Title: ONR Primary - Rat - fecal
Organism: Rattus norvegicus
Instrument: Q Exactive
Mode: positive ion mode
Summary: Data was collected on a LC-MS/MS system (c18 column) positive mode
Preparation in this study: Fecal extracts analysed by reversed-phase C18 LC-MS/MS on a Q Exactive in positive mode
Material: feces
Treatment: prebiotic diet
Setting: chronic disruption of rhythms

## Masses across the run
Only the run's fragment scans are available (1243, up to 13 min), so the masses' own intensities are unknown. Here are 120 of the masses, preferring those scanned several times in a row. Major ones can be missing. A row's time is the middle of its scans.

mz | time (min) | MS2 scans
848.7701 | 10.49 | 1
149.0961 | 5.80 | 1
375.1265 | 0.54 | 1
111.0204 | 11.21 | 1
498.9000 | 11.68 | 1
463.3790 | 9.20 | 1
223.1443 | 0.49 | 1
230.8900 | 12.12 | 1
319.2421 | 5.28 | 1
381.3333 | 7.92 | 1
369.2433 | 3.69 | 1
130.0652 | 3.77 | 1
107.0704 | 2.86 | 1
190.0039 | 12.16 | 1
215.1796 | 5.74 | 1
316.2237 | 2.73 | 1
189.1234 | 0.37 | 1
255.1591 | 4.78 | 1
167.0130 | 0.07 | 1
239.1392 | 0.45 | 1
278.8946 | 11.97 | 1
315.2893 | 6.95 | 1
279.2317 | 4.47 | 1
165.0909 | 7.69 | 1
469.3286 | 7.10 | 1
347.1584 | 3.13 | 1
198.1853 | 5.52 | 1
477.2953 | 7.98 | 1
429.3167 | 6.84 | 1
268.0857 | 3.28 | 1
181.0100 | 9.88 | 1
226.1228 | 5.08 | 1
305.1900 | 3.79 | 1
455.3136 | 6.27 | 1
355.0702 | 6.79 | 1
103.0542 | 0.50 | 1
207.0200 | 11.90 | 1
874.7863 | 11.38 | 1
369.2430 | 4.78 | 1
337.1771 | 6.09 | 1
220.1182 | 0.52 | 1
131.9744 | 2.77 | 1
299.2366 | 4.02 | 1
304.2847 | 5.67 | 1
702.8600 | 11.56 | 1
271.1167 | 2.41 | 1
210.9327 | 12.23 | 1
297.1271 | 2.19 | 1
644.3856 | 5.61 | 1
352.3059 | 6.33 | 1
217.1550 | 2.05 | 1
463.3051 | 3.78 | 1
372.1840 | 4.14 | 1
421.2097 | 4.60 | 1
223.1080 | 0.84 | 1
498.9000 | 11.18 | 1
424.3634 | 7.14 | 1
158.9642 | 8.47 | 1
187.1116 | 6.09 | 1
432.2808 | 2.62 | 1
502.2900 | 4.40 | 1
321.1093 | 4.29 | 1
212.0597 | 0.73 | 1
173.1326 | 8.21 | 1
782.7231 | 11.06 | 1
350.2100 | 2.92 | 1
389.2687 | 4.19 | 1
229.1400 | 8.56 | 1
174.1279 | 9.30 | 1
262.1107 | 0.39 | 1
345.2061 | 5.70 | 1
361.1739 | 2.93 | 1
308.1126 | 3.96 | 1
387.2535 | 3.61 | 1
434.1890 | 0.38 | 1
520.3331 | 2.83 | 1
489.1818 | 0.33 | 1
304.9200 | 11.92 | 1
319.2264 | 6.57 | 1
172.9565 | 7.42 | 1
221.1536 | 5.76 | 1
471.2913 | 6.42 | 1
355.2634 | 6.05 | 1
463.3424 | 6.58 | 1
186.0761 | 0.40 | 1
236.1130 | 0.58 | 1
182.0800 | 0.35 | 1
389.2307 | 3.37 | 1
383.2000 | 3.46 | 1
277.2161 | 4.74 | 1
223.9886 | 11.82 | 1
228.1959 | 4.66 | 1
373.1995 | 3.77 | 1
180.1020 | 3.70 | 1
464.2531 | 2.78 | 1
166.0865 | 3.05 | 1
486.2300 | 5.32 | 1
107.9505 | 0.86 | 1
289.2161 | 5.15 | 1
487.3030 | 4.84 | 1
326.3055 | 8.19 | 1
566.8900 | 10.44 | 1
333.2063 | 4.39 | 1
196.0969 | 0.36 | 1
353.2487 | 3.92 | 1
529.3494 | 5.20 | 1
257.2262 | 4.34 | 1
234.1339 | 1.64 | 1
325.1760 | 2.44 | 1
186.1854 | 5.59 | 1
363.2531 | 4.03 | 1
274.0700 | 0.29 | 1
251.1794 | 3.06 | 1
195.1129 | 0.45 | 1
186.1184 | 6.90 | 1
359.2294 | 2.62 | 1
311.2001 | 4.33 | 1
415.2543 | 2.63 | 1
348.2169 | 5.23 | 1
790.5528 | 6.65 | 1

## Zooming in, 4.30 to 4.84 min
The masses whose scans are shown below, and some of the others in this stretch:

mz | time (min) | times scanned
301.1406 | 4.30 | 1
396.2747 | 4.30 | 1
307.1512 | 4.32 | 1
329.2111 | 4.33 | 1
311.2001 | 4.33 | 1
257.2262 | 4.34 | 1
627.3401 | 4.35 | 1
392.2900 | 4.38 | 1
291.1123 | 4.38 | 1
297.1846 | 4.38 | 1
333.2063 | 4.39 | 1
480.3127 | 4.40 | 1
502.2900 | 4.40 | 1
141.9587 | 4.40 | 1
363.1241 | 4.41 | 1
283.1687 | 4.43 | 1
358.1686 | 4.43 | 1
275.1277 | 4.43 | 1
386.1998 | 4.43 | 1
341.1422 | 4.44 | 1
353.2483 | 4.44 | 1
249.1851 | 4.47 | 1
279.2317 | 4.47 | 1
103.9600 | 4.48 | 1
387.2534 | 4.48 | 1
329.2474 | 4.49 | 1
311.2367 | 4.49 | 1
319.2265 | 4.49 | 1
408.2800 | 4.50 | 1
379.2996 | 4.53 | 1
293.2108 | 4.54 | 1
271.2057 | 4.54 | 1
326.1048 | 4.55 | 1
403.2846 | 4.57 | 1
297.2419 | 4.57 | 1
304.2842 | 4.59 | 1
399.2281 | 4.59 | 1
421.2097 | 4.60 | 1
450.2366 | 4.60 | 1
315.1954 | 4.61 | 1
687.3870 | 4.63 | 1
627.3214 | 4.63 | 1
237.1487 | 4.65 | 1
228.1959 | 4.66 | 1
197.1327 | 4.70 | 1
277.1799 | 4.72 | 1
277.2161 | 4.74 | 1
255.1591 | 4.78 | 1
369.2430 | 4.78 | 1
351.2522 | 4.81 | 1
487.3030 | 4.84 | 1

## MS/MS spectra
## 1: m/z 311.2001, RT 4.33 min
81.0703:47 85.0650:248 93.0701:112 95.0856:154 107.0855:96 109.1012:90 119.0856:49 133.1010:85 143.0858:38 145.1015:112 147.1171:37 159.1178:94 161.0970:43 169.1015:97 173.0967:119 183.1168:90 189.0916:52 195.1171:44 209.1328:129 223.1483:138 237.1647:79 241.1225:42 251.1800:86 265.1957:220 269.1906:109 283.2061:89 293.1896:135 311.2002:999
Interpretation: Composition C21H27O2+; not identified further.
Peaks: 81.0703 C6H9+ | 85.0650 C5H9O+ | 93.0701 C7H9+ | 95.0856 C7H11+ | 107.0855 C8H11+ | 109.1012 C8H13+ | 119.0856 C9H11+ (loss of C12H16O2) | 133.1010 C10H13+ (loss of C11H14O2) | 143.0858 C11H11+ (loss of C10H16O2) | 145.1015 C11H13+ (loss of C10H14O2) | 147.1171 C11H15+ (loss of C10H12O2) | 159.1178 C12H15+ (loss of C9H12O2) | 161.0970 C11H13O+ (loss of C10H14O) | 169.1015 C13H13+ (loss of C8H14O2) | 173.0967 C12H13O+ (loss of C9H14O) | 183.1168 C14H15+ (loss of C7H12O2) | 189.0916 C12H13O2+ (loss of C9H14) | 195.1171 C15H15+ (loss of C6H12O2) | 209.1328 C16H17+ (loss of C5H10O2) | 223.1483 C17H19+ (loss of C4H8O2) | 237.1647 C18H21+ (loss of C3H6O2) | 241.1225 C16H17O2+ (loss of C5H10) | 251.1800 C19H23+ (loss of C2H4O2) | 265.1957 C20H25+ (loss of CH2O2) | 269.1906 C19H25O+ (loss of C2H2O) | 283.2061 C20H27O+ (loss of CO) | 293.1896 C21H25O+ (loss of H2O) | 311.2002 C21H27O2+ (precursor)

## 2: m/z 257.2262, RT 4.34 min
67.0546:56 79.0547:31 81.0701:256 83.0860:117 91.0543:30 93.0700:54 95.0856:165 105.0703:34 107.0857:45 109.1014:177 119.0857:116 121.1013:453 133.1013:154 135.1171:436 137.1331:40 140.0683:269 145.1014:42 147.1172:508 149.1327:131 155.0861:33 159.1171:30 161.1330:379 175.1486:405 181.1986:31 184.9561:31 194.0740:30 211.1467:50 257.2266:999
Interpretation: Composition C19H29+; not identified further.
Possible structures (probability): Androstane-3,17-diol, CC12CCC3C(CCC4CC(O)CCC43C)C1CCC2O as [M+H-2H2O]+ 8% | CC12CCCC1C1CC=C3CC(O)CCC3(C)C1CC2 as [M+H-H2O]+ 8% | CC12CCCC=C1CCC1C2CCC2(C)C(O)CCC12 as [M+H-H2O]+ 8% | not listed 76%
Peaks: 67.0546 C5H7+ (loss of C14H22) | 79.0547 C6H7+ (loss of C13H22) | 81.0701 C6H9+ (loss of C13H20) | 83.0860 C6H11+ (loss of C13H18) | 91.0543 C7H7+ (loss of C12H22) | 93.0700 C7H9+ (loss of C12H20) | 95.0856 C7H11+ (loss of C12H18) | 105.0703 C8H9+ (loss of C11H20) | 107.0857 C8H11+ (loss of C11H18) | 109.1014 C8H13+ (loss of C11H16) | 119.0857 C9H11+ (loss of C10H18) | 121.1013 C9H13+ (loss of C10H16) | 133.1013 C10H13+ (loss of C9H16) | 135.1171 C10H15+ (loss of C9H14) | 137.1331 C10H17+ (loss of C9H12) | 145.1014 C11H13+ (loss of C8H16) | 147.1172 C11H15+ (loss of C8H14) | 149.1327 C11H17+ (loss of C8H12) | 159.1171 C12H15+ (loss of C7H14) | 161.1330 C12H17+ (loss of C7H12) | 175.1486 C13H19+ (loss of C6H10) | 257.2266 C19H29+ (precursor)

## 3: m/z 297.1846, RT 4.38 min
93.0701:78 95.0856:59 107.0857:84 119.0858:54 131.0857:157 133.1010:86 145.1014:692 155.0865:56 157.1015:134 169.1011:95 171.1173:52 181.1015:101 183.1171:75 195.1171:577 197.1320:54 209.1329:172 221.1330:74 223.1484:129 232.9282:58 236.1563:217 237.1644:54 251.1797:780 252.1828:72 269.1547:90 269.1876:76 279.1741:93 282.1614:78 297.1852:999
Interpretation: Composition C20H25O2+; not identified further. Class: Prenol lipids.
Peaks: 93.0701 C7H9+ | 95.0856 C7H11+ | 107.0857 C8H11+ (loss of C12H14O2) | 119.0858 C9H11+ (loss of C11H14O2) | 131.0857 C10H11+ (loss of C10H14O2) | 133.1010 C10H13+ (loss of C10H12O2) | 145.1014 C11H13+ (loss of C9H12O2) | 155.0865 C12H11+ (loss of C8H14O2) | 157.1015 C12H13+ (loss of C8H12O2) | 169.1011 C13H13+ (loss of C7H12O2) | 171.1173 C13H15+ (loss of C7H10O2) | 181.1015 C14H13+ (loss of C6H12O2) | 183.1171 C14H15+ (loss of C6H10O2) | 195.1171 C15H15+ (loss of C5H10O2) | 197.1320 C15H17+ (loss of C5H8O2) | 209.1329 C16H17+ (loss of C4H8O2) | 221.1330 C17H17+ (loss of C3H8O2) | 223.1484 C17H19+ (loss of C3H6O2) | 236.1563 C18H20+• | 237.1644 C18H21+ (loss of C2H4O2) | 251.1797 C19H23+ (loss of CH2O2) | 269.1547 C18H21O2+ (loss of C2H4) | 279.1741 C20H23O+ (loss of H2O) | 282.1614 C19H22O2+• | 297.1852 C20H25O2+ (precursor)

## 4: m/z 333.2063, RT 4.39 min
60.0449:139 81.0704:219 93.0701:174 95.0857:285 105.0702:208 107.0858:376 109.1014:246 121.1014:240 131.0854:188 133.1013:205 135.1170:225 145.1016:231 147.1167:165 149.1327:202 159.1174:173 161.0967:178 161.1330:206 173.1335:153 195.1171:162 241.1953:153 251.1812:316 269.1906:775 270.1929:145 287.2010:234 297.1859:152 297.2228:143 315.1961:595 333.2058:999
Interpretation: Ion C20H29O4+, likely [M+H]+ of C20H28O4; structure open.
Peaks: 81.0704 C6H9+ | 93.0701 C7H9+ | 95.0857 C7H11+ | 105.0702 C8H9+ | 107.0858 C8H11+ | 109.1014 C8H13+ | 121.1014 C9H13+ | 131.0854 C10H11+ | 133.1013 C10H13+ | 135.1170 C10H15+ (loss of C10H14O4) | 145.1016 C11H13+ (loss of C9H16O4) | 147.1167 C11H15+ (loss of C9H14O4) | 149.1327 C11H17+ (loss of C9H12O4) | 159.1174 C12H15+ (loss of C8H14O4) | 161.0967 C11H13O+ (loss of C9H16O3) | 161.1330 C12H17+ (loss of C8H12O4) | 173.1335 C13H17+ (loss of C7H12O4) | 241.1953 C18H25+ (loss of C2H4O4) | 269.1906 C19H25O+ (loss of CH2O2 + H2O) | 287.2010 C19H27O2+ (loss of CH2O2) | 297.1859 C20H25O2+ (loss of 2 H2O) | 315.1961 C20H27O3+ (loss of H2O) | 333.2058 C20H29O4+ (precursor)

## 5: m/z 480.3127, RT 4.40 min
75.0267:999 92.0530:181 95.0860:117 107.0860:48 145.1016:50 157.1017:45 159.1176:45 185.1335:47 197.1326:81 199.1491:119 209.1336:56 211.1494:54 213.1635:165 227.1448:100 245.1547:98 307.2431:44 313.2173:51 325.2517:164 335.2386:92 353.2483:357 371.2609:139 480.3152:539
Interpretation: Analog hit: a known compound | CSCCNC1CCC2(C)C(C1)CC(O)C1C2CC(O)C2(C)C(C(C)CCC(=O)O)CCC12 | [M+H]+ | delta -2.0157 | -H2. 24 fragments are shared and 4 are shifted. Likely C27H45NO4S, observed as [M+H]+. The scaffold is a hypothesis.
Peaks: 75.0267 C3H7S+ | 92.0530 C3H10NS+ | 95.0860 C7H11+ | 107.0860 C8H11+ | 145.1016 C11H13+ | 157.1017 C12H13+ | 159.1176 C12H15+ | 185.1335 C14H17+ | 197.1326 C15H17+ | 199.1491 C15H19+ | 209.1336 C16H17+ | 211.1494 C16H19+ | 213.1635 C16H21+ | 245.1547 C16H21O2+ | 335.2386 C24H31O+ | 353.2483 C24H33O2+ | 480.3152 C27H46NO4S+ (precursor)

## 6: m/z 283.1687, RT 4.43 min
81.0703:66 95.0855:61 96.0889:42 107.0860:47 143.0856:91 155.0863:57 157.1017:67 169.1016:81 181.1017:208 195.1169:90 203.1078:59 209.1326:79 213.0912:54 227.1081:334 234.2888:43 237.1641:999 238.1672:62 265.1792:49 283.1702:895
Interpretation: Tentative composition C19H23O2+.
Peaks: 81.0703 C6H9+ | 95.0855 C7H11+ (loss of C12H12O2) | 107.0860 C8H11+ (loss of C11H12O2) | 143.0856 C11H11+ (loss of C8H12O2) | 155.0863 C12H11+ (loss of C7H12O2) | 157.1017 C12H13+ (loss of C7H10O2) | 169.1016 C13H13+ (loss of C6H10O2) | 181.1017 C14H13+ (loss of C5H10O2) | 195.1169 C15H15+ (loss of C4H8O2) | 203.1078 C13H15O2+ (loss of C6H8) | 209.1326 C16H17+ (loss of C3H6O2) | 213.0912 C14H13O2+ (loss of C5H10) | 227.1081 C15H15O2+ (loss of C4H8) | 237.1641 C18H21+ (loss of CH2O2) | 283.1702 C19H23O2+ (precursor)

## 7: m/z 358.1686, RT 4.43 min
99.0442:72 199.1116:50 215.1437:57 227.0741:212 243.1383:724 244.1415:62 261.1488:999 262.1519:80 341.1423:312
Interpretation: Ion C17H28NO5S+, likely [M+NH4]+ of C17H24O5S; structure open.
Peaks: 99.0442 C5H7O2+ | 199.1116 C14H15O+ | 215.1437 C15H19O+ | 227.0741 C11H15O3S+ (loss of C6H13NO2) | 243.1383 C16H19O2+ | 261.1488 C16H21O3+ | 341.1423 C17H25O5S+ (loss of NH3)

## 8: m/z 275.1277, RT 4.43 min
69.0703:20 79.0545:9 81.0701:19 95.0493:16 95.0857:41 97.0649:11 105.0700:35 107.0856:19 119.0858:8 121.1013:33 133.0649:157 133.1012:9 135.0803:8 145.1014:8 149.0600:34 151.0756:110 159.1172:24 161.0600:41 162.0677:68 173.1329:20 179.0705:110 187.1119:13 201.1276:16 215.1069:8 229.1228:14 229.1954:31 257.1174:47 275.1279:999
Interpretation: Composition C16H19O4+; not identified further.
Peaks: 69.0703 C5H9+ | 79.0545 C6H7+ (loss of C10H12O4) | 81.0701 C6H9+ (loss of C10H10O4) | 95.0493 C6H7O+ (loss of C10H12O3) | 95.0857 C7H11+ (loss of C9H8O4) | 97.0649 C6H9O+ (loss of C10H10O3) | 105.0700 C8H9+ (loss of C8H10O4) | 107.0856 C8H11+ (loss of C8H8O4) | 119.0858 C9H11+ (loss of C7H8O4) | 121.1013 C9H13+ (loss of C7H6O4) | 133.0649 C9H9O+ (loss of C7H10O3) | 133.1012 C10H13+ (loss of C6H6O4) | 135.0803 C9H11O+ (loss of C7H8O3) | 145.1014 C11H13+ (loss of C5H6O4) | 149.0600 C9H9O2+ (loss of C7H10O2) | 151.0756 C9H11O2+ (loss of C7H8O2) | 159.1172 C12H15+ (loss of C4H4O4) | 161.0600 C10H9O2+ (loss of C6H10O2) | 162.0677 C10H10O2+• | 173.1329 C13H17+ (loss of C3H2O4) | 179.0705 C10H11O3+ (loss of C6H8O) | 187.1119 C13H15O+ (loss of C3H4O3) | 201.1276 C14H17O+ (loss of C2H2O3) | 215.1069 C14H15O2+ (loss of C2H4O2) | 229.1228 C15H17O2+ (loss of CH2O2) | 257.1174 C16H17O3+ (loss of H2O) | 275.1279 C16H19O4+ (precursor)

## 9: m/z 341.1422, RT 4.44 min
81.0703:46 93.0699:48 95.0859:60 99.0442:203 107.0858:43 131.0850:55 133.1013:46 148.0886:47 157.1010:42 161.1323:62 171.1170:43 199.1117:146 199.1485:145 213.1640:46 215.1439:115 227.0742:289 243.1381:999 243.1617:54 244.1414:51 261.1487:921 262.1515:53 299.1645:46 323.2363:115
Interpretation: Appears at about the same time as scan 7, and the two masses fit one molecule, C17H24O5S, as [M+NH4]+ there and [M+H]+ here. The ion is then C17H25O5S+.
Peaks: 81.0703 C6H9+ | 93.0699 C7H9+ | 95.0859 C7H11+ | 99.0442 C5H7O2+ | 107.0858 C8H11+ | 131.0850 C10H11+ | 133.1013 C10H13+ | 157.1010 C12H13+ (loss of C5H12O5S) | 161.1323 C12H17+ (loss of C5H8O5S) | 171.1170 C13H15+ (loss of C4H10O5S) | 199.1117 C14H15O+ | 199.1485 C15H19+ (loss of C2H6O5S) | 213.1640 C16H21+ (loss of CH4O5S) | 215.1439 C15H19O+ (loss of C2H6O4S) | 227.0742 C11H15O3S+ (loss of C6H10O2) | 243.1381 C16H19O2+ | 261.1487 C16H21O3+ (loss of CH4O2S)

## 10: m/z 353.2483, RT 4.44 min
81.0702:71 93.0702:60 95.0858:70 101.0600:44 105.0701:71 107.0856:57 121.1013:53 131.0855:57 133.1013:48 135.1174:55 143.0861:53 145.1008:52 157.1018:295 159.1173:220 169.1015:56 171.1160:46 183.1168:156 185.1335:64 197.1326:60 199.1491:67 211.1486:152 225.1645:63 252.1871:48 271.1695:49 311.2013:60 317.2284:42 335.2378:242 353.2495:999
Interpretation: Composition C24H33O2+; not identified further. Class: Steroids and steroid derivatives. May be an in-source fragment.
Peaks: 81.0702 C6H9+ | 93.0702 C7H9+ | 95.0858 C7H11+ | 101.0600 C5H9O2+ | 105.0701 C8H9+ | 107.0856 C8H11+ | 121.1013 C9H13+ | 131.0855 C10H11+ | 133.1013 C10H13+ | 135.1174 C10H15+ | 143.0861 C11H11+ | 145.1008 C11H13+ | 157.1018 C12H13+ (loss of C12H20O2) | 159.1173 C12H15+ (loss of C12H18O2) | 169.1015 C13H13+ (loss of C11H20O2) | 183.1168 C14H15+ (loss of C10H18O2) | 185.1335 C14H17+ (loss of C10H16O2) | 197.1326 C15H17+ (loss of C9H16O2) | 199.1491 C15H19+ (loss of C9H14O2) | 211.1486 C16H19+ (loss of C8H14O2) | 225.1645 C17H21+ (loss of C7H12O2) | 252.1871 C19H24+• | 271.1695 C18H23O2+ (loss of C6H10) | 311.2013 C21H27O2+ (loss of C3H6) | 317.2284 C24H29+ (loss of 2 H2O) | 335.2378 C24H31O+ (loss of H2O) | 353.2495 C24H33O2+ (precursor)

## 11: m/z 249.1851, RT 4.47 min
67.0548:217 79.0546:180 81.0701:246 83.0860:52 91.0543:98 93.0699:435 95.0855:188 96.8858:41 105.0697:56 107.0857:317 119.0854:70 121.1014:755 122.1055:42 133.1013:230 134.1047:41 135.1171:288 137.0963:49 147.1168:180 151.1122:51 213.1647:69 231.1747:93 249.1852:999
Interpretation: Composition C16H25O2+; not identified further.
Peaks: 67.0548 C5H7+ (loss of C11H18O2) | 79.0546 C6H7+ (loss of C10H18O2) | 81.0701 C6H9+ (loss of C10H16O2) | 83.0860 C6H11+ (loss of C10H14O2) | 91.0543 C7H7+ (loss of C9H18O2) | 93.0699 C7H9+ (loss of C9H16O2) | 95.0855 C7H11+ (loss of C9H14O2) | 105.0697 C8H9+ (loss of C8H16O2) | 107.0857 C8H11+ (loss of C8H14O2) | 119.0854 C9H11+ (loss of C7H14O2) | 121.1014 C9H13+ (loss of C7H12O2) | 133.1013 C10H13+ (loss of C6H12O2) | 135.1171 C10H15+ (loss of C6H10O2) | 137.0963 C9H13O+ (loss of C7H12O) | 147.1168 C11H15+ (loss of C5H10O2) | 151.1122 C10H15O+ (loss of C6H10O) | 213.1647 C16H21+ (loss of 2 H2O) | 231.1747 C16H23O+ (loss of H2O) | 249.1852 C16H25O2+ (precursor)

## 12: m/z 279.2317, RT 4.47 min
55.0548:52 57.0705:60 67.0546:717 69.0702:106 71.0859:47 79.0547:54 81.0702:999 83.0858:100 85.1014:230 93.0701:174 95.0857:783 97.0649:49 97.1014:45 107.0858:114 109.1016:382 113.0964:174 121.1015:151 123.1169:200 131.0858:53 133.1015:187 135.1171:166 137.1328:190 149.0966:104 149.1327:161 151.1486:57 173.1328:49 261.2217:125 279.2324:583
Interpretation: Composition C18H31O2+; not identified further. Class: Fatty Acyls.
Peaks: 55.0548 C4H7+ | 57.0705 C4H9+ | 67.0546 C5H7+ | 69.0702 C5H9+ | 71.0859 C5H11+ | 79.0547 C6H7+ | 81.0702 C6H9+ (loss of C12H22O2) | 83.0858 C6H11+ (loss of C12H20O2) | 85.1014 C6H13+ (loss of C12H18O2) | 93.0701 C7H9+ (loss of C11H22O2) | 95.0857 C7H11+ (loss of C11H20O2) | 97.0649 C6H9O+ (loss of C12H22O) | 97.1014 C7H13+ (loss of C11H18O2) | 107.0858 C8H11+ (loss of C10H20O2) | 109.1016 C8H13+ (loss of C10H18O2) | 113.0964 C7H13O+ (loss of C11H18O) | 121.1015 C9H13+ (loss of C9H18O2) | 123.1169 C9H15+ (loss of C9H16O2) | 131.0858 C10H11+ | 133.1015 C10H13+ (loss of C8H18O2) | 135.1171 C10H15+ (loss of C8H16O2) | 137.1328 C10H17+ (loss of C8H14O2) | 149.0966 C10H13O+ (loss of C8H18O) | 149.1327 C11H17+ (loss of C7H14O2) | 151.1486 C11H19+ (loss of C7H12O2) | 261.2217 C18H29O+ (loss of H2O) | 279.2324 C18H31O2+ (precursor)

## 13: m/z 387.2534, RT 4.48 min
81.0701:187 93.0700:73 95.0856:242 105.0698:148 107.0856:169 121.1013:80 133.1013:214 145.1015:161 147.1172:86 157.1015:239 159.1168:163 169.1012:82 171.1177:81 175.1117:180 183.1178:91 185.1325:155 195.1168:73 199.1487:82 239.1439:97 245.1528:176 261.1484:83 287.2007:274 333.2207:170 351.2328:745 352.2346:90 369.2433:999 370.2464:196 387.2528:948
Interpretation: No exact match. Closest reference: a known compound, CC(CCC(=O)O)C1CCC2C3CC(=O)C4CC(O)CCC4(C)C3CCC12C ([M+H-H2O]+ 373.2737), shifted by +13.9793 (+O -H2). 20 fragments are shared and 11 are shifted. That gives C24H35O4+. The formula is firmer than the structure.
Peaks: 95.0856 C7H11+ | 105.0698 C8H9+ | 107.0856 C8H11+ | 121.1013 C9H13+ | 133.1013 C10H13+ | 145.1015 C11H13+ | 147.1172 C11H15+ | 157.1015 C12H13+ | 159.1168 C12H15+ | 171.1177 C13H15+ | 175.1117 C12H15O+ | 183.1178 C14H15+ | 185.1325 C14H17+ | 199.1487 C15H19+ (loss of C9H16O4) | 239.1439 C17H19O+ (loss of C7H16O3) | 245.1528 C16H21O2+ (loss of C8H14O2) | 333.2207 C24H29O+ (loss of 3 H2O) | 351.2328 C24H31O2+ (loss of 2 H2O) | 369.2433 C24H33O3+ (loss of H2O) | 387.2528 C24H35O4+ (precursor)

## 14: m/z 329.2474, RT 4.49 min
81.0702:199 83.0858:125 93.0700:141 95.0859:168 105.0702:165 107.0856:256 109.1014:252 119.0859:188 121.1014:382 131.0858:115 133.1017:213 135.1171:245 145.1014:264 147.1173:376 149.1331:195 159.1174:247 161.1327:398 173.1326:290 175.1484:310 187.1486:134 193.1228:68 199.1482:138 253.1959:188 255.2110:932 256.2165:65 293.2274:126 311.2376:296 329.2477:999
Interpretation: Composition C22H33O2+; not identified further. Class: Steroids and steroid derivatives.
Peaks: 81.0702 C6H9+ | 83.0858 C6H11+ | 93.0700 C7H9+ | 95.0859 C7H11+ | 105.0702 C8H9+ | 107.0856 C8H11+ | 109.1014 C8H13+ | 119.0859 C9H11+ | 121.1014 C9H13+ | 131.0858 C10H11+ (loss of C12H22O2) | 133.1017 C10H13+ (loss of C12H20O2) | 135.1171 C10H15+ (loss of C12H18O2) | 145.1014 C11H13+ (loss of C11H20O2) | 147.1173 C11H15+ (loss of C11H18O2) | 149.1331 C11H17+ (loss of C11H16O2) | 159.1174 C12H15+ (loss of C10H18O2) | 161.1327 C12H17+ (loss of C10H16O2) | 173.1326 C13H17+ (loss of C9H16O2) | 175.1484 C13H19+ (loss of C9H14O2) | 187.1486 C14H19+ (loss of C8H14O2) | 193.1228 C12H17O2+ (loss of C10H16) | 199.1482 C15H19+ (loss of C7H14O2) | 253.1959 C19H25+ (loss of C3H8O2) | 255.2110 C19H27+ (loss of C3H6O2) | 293.2274 C22H29+ (loss of 2 H2O) | 311.2376 C22H31O+ (loss of H2O) | 329.2477 C22H33O2+ (precursor)

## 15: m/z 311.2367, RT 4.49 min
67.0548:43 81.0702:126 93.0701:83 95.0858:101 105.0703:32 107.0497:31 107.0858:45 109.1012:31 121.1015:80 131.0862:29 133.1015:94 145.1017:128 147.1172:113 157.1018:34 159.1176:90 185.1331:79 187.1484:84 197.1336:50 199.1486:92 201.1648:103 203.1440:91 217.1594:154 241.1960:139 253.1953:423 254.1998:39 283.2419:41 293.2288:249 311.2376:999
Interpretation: Composition C22H31O+; not identified further.
Possible structures for C22H32O2 [M+H-H2O]+ (probability): CC(C=O)C1CCC2C3=CC=C4CC(O)CCC4(C)C3CCC21C 30% | CC#CC1(O)CCC2C3CCC4CC(=O)CCC4(C)C3CCC21C 3% | not listed 67%
Peaks: 67.0548 C5H7+ | 81.0702 C6H9+ | 93.0701 C7H9+ | 95.0858 C7H11+ | 105.0703 C8H9+ | 107.0497 C7H7O+ | 107.0858 C8H11+ | 109.1012 C8H13+ | 121.1015 C9H13+ (loss of C13H18O) | 131.0862 C10H11+ (loss of C12H20O) | 133.1015 C10H13+ (loss of C12H18O) | 145.1017 C11H13+ (loss of C11H18O) | 147.1172 C11H15+ (loss of C11H16O) | 157.1018 C12H13+ (loss of C10H18O) | 159.1176 C12H15+ (loss of C10H16O) | 185.1331 C14H17+ (loss of C8H14O) | 187.1484 C14H19+ (loss of C8H12O) | 197.1336 C15H17+ (loss of C7H14O) | 199.1486 C15H19+ (loss of C7H12O) | 201.1648 C15H21+ (loss of C7H10O) | 203.1440 C14H19O+ (loss of C8H12) | 217.1594 C15H21O+ (loss of C7H10) | 241.1960 C18H25+ (loss of C4H6O) | 253.1953 C19H25+ (loss of C3H6O) | 283.2419 C21H31+ (loss of CO) | 311.2376 C22H31O+ (precursor)

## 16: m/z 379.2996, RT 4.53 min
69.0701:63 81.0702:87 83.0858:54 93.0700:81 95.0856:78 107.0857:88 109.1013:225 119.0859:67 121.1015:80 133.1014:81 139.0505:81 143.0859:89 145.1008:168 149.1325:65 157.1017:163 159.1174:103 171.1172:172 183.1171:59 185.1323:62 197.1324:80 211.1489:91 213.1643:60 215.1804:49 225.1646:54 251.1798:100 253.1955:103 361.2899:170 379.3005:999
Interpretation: Composition C27H39O+; not identified further. Class: Steroids and steroid derivatives.
Possible structures for C27H42O3 [M+H-2H2O]+ (probability): CC(C=CCC(C)(C)O)C1CCC2C3=CC=C4CC(O)CC(O)C4(C)C3CCC21C 45% | CC(C)C(O)C=CC(C)C1CCC2C3=CC=C4CC(O)CC(O)C4(C)C3CCC21C 5% | CC(C)C(=O)C=CC(C)C1CCC2C3C(O)C=C4CC(O)CCC4(C)C3CCC12C 4% | not listed 46%
Peaks: 69.0701 C5H9+ | 81.0702 C6H9+ | 83.0858 C6H11+ | 93.0700 C7H9+ | 95.0856 C7H11+ | 107.0857 C8H11+ | 109.1013 C8H13+ | 119.0859 C9H11+ | 121.1015 C9H13+ | 133.1014 C10H13+ | 143.0859 C11H11+ | 145.1008 C11H13+ | 149.1325 C11H17+ | 157.1017 C12H13+ | 159.1174 C12H15+ | 171.1172 C13H15+ | 183.1171 C14H15+ (loss of C13H24O) | 185.1323 C14H17+ (loss of C13H22O) | 197.1324 C15H17+ (loss of C12H22O) | 211.1489 C16H19+ (loss of C11H20O) | 213.1643 C16H21+ (loss of C11H18O) | 215.1804 C16H23+ (loss of C11H16O) | 225.1646 C17H21+ (loss of C10H18O) | 251.1798 C19H23+ (loss of C8H16O) | 253.1955 C19H25+ (loss of C8H14O) | 361.2899 C27H37+ (loss of H2O) | 379.3005 C27H39O+ (precursor)

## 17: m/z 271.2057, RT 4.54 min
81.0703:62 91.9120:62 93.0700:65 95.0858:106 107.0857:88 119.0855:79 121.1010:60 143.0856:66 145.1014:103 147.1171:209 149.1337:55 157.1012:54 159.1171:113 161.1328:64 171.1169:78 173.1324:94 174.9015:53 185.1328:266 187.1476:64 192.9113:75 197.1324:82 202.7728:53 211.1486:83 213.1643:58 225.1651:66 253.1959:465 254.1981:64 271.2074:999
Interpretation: Composition C19H27O+; not identified further.
Peaks: 81.0703 C6H9+ (loss of C13H18O) | 93.0700 C7H9+ (loss of C12H18O) | 95.0858 C7H11+ (loss of C12H16O) | 107.0857 C8H11+ (loss of C11H16O) | 119.0855 C9H11+ (loss of C10H16O) | 121.1010 C9H13+ (loss of C10H14O) | 143.0856 C11H11+ (loss of C8H16O) | 145.1014 C11H13+ (loss of C8H14O) | 147.1171 C11H15+ (loss of C8H12O) | 149.1337 C11H17+ (loss of C8H10O) | 157.1012 C12H13+ (loss of C7H14O) | 159.1171 C12H15+ (loss of C7H12O) | 161.1328 C12H17+ (loss of C7H10O) | 171.1169 C13H15+ (loss of C6H12O) | 173.1324 C13H17+ (loss of C6H10O) | 185.1328 C14H17+ (loss of C5H10O) | 187.1476 C14H19+ (loss of C5H8O) | 197.1324 C15H17+ (loss of C4H10O) | 211.1486 C16H19+ (loss of C3H8O) | 213.1643 C16H21+ (loss of C3H6O) | 225.1651 C17H21+ (loss of C2H6O) | 253.1959 C19H25+ (loss of H2O) | 271.2074 C19H27O+ (precursor)

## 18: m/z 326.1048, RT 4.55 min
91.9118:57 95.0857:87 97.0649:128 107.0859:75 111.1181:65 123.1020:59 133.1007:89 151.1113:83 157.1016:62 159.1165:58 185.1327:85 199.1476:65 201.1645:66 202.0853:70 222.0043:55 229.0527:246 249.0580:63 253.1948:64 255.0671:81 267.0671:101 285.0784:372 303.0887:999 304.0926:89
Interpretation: By mass alone: 159.1165 C12H15+, 157.1016 C12H13+, 133.1007 C10H13+, 107.0859 C8H11+, 97.0649 C6H9O+, 95.0857 C7H11+. Formula: undetermined. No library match.

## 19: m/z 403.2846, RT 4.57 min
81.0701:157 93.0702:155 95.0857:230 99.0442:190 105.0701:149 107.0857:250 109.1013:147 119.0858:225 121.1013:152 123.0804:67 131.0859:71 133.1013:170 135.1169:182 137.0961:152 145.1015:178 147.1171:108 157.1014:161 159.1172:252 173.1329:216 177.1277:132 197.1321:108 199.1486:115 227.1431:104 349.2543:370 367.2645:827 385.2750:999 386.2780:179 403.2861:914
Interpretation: Composition C25H39O4+; not identified further. Class: Steroids and steroid derivatives.
Peaks: 81.0701 C6H9+ | 93.0702 C7H9+ | 95.0857 C7H11+ | 99.0442 C5H7O2+ | 105.0701 C8H9+ | 107.0857 C8H11+ | 109.1013 C8H13+ | 119.0858 C9H11+ | 121.1013 C9H13+ | 123.0804 C8H11O+ | 131.0859 C10H11+ | 133.1013 C10H13+ | 135.1169 C10H15+ | 137.0961 C9H13O+ | 145.1015 C11H13+ | 147.1171 C11H15+ | 157.1014 C12H13+ | 159.1172 C12H15+ | 173.1329 C13H17+ | 177.1277 C12H17O+ | 197.1321 C15H17+ | 199.1486 C15H19+ | 227.1431 C16H19O+ (loss of C9H20O3) | 349.2543 C25H33O+ (loss of 3 H2O) | 367.2645 C25H35O2+ (loss of 2 H2O) | 385.2750 C25H37O3+ (loss of H2O) | 403.2861 C25H39O4+ (precursor)

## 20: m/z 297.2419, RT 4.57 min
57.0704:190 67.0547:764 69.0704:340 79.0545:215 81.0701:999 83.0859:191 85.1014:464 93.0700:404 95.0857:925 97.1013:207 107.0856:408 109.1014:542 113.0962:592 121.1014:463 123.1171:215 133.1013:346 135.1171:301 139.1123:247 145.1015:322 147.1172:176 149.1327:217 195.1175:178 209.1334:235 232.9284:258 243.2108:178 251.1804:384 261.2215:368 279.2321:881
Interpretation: Composition C18H33O3+; not identified further.
Peaks: 57.0704 C4H9+ | 67.0547 C5H7+ | 69.0704 C5H9+ | 79.0545 C6H7+ | 81.0701 C6H9+ | 83.0859 C6H11+ | 85.1014 C6H13+ | 93.0700 C7H9+ | 95.0857 C7H11+ | 97.1013 C7H13+ | 107.0856 C8H11+ (loss of C10H22O3) | 109.1014 C8H13+ (loss of C10H20O3) | 113.0962 C7H13O+ (loss of C11H20O2) | 121.1014 C9H13+ (loss of C9H20O3) | 123.1171 C9H15+ (loss of C9H18O3) | 133.1013 C10H13+ | 135.1171 C10H15+ (loss of C8H18O3) | 139.1123 C9H15O+ (loss of C9H18O2) | 145.1015 C11H13+ | 147.1172 C11H15+ | 149.1327 C11H17+ (loss of C7H16O3) | 243.2108 C18H27+ (loss of 3 H2O) | 261.2215 C18H29O+ (loss of 2 H2O) | 279.2321 C18H31O2+ (loss of H2O)

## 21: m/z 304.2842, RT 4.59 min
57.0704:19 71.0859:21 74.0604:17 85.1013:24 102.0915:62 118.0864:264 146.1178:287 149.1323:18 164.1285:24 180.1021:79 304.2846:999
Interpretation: Ion C17H38NO3+, likely [M+H]+ of C17H37NO3; structure open.
Possible structures for C17H37NO3 [M+H]+ (probability): 2-[3-decoxypropyl(2-hydroxyethyl)amino]ethanol, CCCCCCCCCCOCCCN(CCO)CCO 35% | 2-[2-hydroxyethyl-[3-(8-methylnonoxy)propyl]amino]ethanol, CC(C)CCCCCCCOCCCN(CCO)CCO 9% | not listed 56%
Peaks: 57.0704 C4H9+ | 71.0859 C5H11+ | 74.0604 C3H8NO+ | 85.1013 C6H13+ | 102.0915 C5H12NO+ | 118.0864 C5H12NO2+ (loss of C12H26O) | 146.1178 C7H16NO2+ (loss of C10H22O) | 149.1323 C11H17+ | 164.1285 C7H18NO3+ (loss of C10H20) | 304.2846 C17H38NO3+ (precursor)

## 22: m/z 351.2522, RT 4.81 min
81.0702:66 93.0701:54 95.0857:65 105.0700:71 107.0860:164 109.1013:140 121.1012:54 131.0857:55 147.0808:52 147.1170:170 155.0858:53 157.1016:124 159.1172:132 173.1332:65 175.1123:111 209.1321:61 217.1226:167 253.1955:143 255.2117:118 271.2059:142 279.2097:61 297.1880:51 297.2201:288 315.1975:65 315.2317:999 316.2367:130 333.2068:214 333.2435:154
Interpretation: Ion C21H35O4+, likely [M+H]+ of C21H34O4; structure open. Class: Steroids and steroid derivatives.
Possible structures for C21H34O4 [M+H]+ (probability): Pregnanetriolone, CC(O)C1(O)CCC2C3CCC4CC(O)CCC4(C)C3C(=O)CC21C 24% | Tetrahydrocorticosterone, CC12CC(O)C3C(CCC4CC(O)CCC43C)C1CCC2C(=O)CO 22% | CC(O)C1C(O)CC2C3CCC4CC(O)CCC4(C)C3C(=O)CC21C 5% | CC(=O)C1CCC2C3CCC4CC(O)CCC4(C)C3C(O)C(O)C12C 4% | not listed 45%
Peaks: 81.0702 C6H9+ | 93.0701 C7H9+ | 95.0857 C7H11+ | 105.0700 C8H9+ | 107.0860 C8H11+ | 109.1013 C8H13+ | 121.1012 C9H13+ | 131.0857 C10H11+ | 147.0808 C10H11O+ | 147.1170 C11H15+ | 155.0858 C12H11+ | 157.1016 C12H13+ | 159.1172 C12H15+ (loss of C9H20O4) | 173.1332 C13H17+ (loss of C8H18O4) | 175.1123 C12H15O+ (loss of C9H20O3) | 253.1955 C19H25+ | 255.2117 C19H27+ | 271.2059 C19H27O+ | 315.2317 C21H31O2+ (loss of 2 H2O) | 333.2435 C21H33O3+ (loss of H2O)

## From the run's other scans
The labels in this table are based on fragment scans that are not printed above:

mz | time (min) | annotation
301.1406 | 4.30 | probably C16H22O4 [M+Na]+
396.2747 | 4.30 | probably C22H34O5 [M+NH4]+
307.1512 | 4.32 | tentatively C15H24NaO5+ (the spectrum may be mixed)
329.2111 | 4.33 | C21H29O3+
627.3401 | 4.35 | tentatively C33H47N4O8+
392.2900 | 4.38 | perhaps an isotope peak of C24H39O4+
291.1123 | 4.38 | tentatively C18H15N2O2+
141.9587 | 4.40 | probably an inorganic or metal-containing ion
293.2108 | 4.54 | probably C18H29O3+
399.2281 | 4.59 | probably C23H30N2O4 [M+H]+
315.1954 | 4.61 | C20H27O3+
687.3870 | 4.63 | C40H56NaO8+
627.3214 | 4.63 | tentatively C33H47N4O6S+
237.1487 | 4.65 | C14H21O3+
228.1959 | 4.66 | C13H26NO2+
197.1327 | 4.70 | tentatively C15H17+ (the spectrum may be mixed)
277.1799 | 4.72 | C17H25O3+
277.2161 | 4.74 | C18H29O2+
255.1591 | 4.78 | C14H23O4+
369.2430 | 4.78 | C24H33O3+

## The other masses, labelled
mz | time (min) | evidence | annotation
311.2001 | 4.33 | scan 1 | C21H27O2+
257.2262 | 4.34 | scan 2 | C19H29+
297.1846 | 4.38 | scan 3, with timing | probably [M+H-2H2O]+ of the molecule that gives 333.2063 (C20H28O4)
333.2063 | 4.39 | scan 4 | probably C20H28O4 [M+H]+
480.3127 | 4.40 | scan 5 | probably C27H45NO4S [M+H]+
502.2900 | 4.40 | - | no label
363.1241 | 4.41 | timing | probably [M+Na]+ of the molecule that gives 358.1686 (C17H24O5S)
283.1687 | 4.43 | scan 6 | tentatively C19H23O2+
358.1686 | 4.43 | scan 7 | probably C17H24O5S [M+NH4]+
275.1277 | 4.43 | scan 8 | C16H19O4+
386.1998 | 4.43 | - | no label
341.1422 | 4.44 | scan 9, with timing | probably [M+H]+ of the molecule that gives 358.1686 (C17H24O5S)
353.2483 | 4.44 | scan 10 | C24H33O2+
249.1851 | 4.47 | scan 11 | C16H25O2+
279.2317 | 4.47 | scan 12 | C18H31O2+
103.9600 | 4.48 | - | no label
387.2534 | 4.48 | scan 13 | C24H35O4+
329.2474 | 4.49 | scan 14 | C22H33O2+
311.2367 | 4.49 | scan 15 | C22H31O+
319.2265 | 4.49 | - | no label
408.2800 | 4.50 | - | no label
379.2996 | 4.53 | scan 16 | C27H39O+
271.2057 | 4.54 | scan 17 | C19H27O+
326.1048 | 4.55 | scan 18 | no label
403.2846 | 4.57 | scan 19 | C25H39O4+
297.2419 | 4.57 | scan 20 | C18H33O3+
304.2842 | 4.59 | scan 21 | probably C17H37NO3 [M+H]+
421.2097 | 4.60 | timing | probably [M+Na]+ of the molecule that gives 399.2281 (C23H30N2O4)
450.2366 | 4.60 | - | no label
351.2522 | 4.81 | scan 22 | probably C21H34O4 [M+H]+
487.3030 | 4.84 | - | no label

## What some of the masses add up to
- At 4.39 min, 2 masses probably come from one molecule, C20H28O4: 333.2063 [M+H]+ and 297.1846 [M+H-2H2O]+.
- At 4.43 min, 3 masses probably come from one molecule, C17H24O5S: 358.1686 [M+NH4]+, 341.1422 [M+H]+ and 363.1241 [M+Na]+.
- At 4.59 min, 2 masses probably come from one molecule, C23H30N2O4: 399.2281 [M+H]+ and 421.2097 [M+Na]+.